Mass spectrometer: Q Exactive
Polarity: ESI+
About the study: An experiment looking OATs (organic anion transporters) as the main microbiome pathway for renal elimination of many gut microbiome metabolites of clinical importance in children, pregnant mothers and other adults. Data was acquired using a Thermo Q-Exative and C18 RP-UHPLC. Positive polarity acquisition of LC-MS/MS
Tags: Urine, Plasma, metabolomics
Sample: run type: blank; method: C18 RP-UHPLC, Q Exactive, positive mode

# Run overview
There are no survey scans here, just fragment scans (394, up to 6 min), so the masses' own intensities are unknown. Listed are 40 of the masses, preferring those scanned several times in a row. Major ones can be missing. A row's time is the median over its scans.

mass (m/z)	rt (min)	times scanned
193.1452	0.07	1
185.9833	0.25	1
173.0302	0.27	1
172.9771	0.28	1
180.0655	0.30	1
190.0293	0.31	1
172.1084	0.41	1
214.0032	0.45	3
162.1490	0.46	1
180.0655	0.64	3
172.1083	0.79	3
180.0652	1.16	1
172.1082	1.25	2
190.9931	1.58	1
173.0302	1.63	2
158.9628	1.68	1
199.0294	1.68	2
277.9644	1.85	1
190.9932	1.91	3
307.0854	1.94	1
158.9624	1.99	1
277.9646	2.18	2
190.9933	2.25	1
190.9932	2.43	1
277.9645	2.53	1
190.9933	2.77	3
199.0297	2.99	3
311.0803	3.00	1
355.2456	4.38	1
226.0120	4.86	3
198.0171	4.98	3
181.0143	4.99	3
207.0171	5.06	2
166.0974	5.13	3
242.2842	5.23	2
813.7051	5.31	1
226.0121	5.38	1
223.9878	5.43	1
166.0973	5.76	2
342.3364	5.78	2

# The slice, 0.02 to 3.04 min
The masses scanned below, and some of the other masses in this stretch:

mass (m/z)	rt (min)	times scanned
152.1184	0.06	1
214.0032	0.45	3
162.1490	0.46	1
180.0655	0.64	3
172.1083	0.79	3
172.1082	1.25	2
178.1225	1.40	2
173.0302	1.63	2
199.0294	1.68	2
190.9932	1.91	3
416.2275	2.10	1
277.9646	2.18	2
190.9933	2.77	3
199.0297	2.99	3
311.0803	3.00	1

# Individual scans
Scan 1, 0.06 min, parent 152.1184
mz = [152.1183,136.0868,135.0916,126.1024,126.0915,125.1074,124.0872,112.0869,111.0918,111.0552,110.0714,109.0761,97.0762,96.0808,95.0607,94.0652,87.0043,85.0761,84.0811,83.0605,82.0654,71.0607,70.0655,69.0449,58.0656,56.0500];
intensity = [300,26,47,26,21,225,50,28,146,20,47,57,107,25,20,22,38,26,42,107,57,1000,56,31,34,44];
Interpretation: Composition C8H14N3+; not identified further.
Peaks: 56.0500 C3H6N+ | 70.0655 C4H8N+ | 71.0607 C3H7N2+ | 82.0654 C5H8N+ | 83.0605 C4H7N2+ | 84.0811 C5H10N+ | 97.0762 C5H9N2+ | 109.0761 C6H9N2+ | 110.0714 C5H8N3+ | 111.0918 C6H11N2+ | 124.0872 C6H10N3+ | 125.1074 C7H13N2+ | 135.0916 C8H11N2+ | 152.1183 C8H14N3+ precursor

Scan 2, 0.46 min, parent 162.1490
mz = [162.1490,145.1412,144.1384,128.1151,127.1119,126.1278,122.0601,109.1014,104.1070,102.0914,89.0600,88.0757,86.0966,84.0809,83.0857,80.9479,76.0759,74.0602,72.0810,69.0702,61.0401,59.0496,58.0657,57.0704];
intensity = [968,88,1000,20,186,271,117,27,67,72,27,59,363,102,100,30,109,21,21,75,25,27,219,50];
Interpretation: Composition C8H20NO2+; not identified further.
Peaks: 57.0704 C4H9+ | 58.0657 C3H8N+ | 69.0702 C5H9+ | 76.0759 C3H10NO+ | 83.0857 C6H11+ | 84.0809 C5H10N+ | 86.0966 C5H12N+ | 88.0757 C4H10NO+ | 102.0914 C5H12NO+ | 104.1070 C5H14NO+ | 126.1278 C8H16N+ | 127.1119 C8H15O+ | 144.1384 C8H18NO+ | 162.1490 C8H20NO2+ precursor

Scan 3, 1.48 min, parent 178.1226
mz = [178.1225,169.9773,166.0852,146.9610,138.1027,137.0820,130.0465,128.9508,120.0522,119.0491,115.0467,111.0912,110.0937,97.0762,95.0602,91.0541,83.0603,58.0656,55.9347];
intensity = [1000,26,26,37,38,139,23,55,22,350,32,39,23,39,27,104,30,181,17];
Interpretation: Composition C11H16NO+; not identified further.
Peaks: 58.0656 C3H8N+ | 91.0541 C7H7+ | 119.0491 C8H7O+ | 178.1225 C11H16NO+ precursor
Candidates for C11H16NO [M]+, with the chance of each: 26% trimethyl(phenacyl)azanium, C[N+](C)(C)CC(=O)c1ccccc1 | 23% (2-formylphenyl)methyl-trimethylazanium, C[N+](C)(C)Cc1ccccc1C=O | 13% (3-formylphenyl)methyl-trimethylazanium, C[N+](C)(C)Cc1cccc(C=O)c1 | 4% (4-formylphenyl)methyl-trimethylazanium, C[N+](C)(C)Cc1ccc(C=O)cc1 | 34% none of these

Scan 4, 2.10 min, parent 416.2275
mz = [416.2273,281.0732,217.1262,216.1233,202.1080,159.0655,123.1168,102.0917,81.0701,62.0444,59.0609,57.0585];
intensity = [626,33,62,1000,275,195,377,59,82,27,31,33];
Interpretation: C20H34NO8+; most likely C20H33NO8 as [M+H]+. No structure assigned.
Peaks: 81.0701 C6H9+ | 102.0917 C5H12NO+ | 123.1168 C9H15+ | 159.0655 C7H11O4+ | 202.1080 C9H16NO4+ | 216.1233 C10H18NO4+ | 416.2273 C20H34NO8+ precursor

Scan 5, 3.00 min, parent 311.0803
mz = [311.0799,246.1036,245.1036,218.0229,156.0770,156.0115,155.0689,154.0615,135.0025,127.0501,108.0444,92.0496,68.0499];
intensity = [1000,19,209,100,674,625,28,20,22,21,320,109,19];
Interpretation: [M+H]+, C12H14N4O4S, COc1cc(NS(=O)(=O)c2ccc(N)cc2)nc(OC)n1, Sulfadimethoxine [level 2] Alternative with the same formula: Sulfadoxine (COc1ncnc(NS(=O)(=O)c2ccc(N)cc2)c1OC). Belongs to Benzenoids / Benzene and substituted derivatives.
Peaks: 92.0496 C6H6N+ | 108.0444 C6H6NO+ | 127.0501 C5H7N2O2+ | 154.0615 C6H8N3O2+ | 156.0115 C6H6NO2S+ | 156.0770 C6H10N3O2+ | 218.0229 C6H8N3O4S+ | 245.1036 C12H13N4O2+ | 311.0799 C12H15N4O4S+ precursor

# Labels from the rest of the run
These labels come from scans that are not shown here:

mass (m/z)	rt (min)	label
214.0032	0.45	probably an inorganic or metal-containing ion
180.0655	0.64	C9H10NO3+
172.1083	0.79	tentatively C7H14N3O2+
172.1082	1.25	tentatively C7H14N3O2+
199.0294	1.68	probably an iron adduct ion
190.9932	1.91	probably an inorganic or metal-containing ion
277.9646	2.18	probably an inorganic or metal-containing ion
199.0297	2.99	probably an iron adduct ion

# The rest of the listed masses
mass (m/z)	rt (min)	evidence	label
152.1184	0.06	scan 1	C8H14N3+
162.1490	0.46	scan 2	C8H20NO2+
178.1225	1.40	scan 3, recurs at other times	C11H16NO+ (perhaps background, or a peak's tail)
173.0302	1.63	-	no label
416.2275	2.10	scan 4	probably C20H33NO8 [M+H]+
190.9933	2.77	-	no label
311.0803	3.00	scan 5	putatively Sulfadimethoxine or an isomer, C12H14N4O4S [M+H]+, often an added standard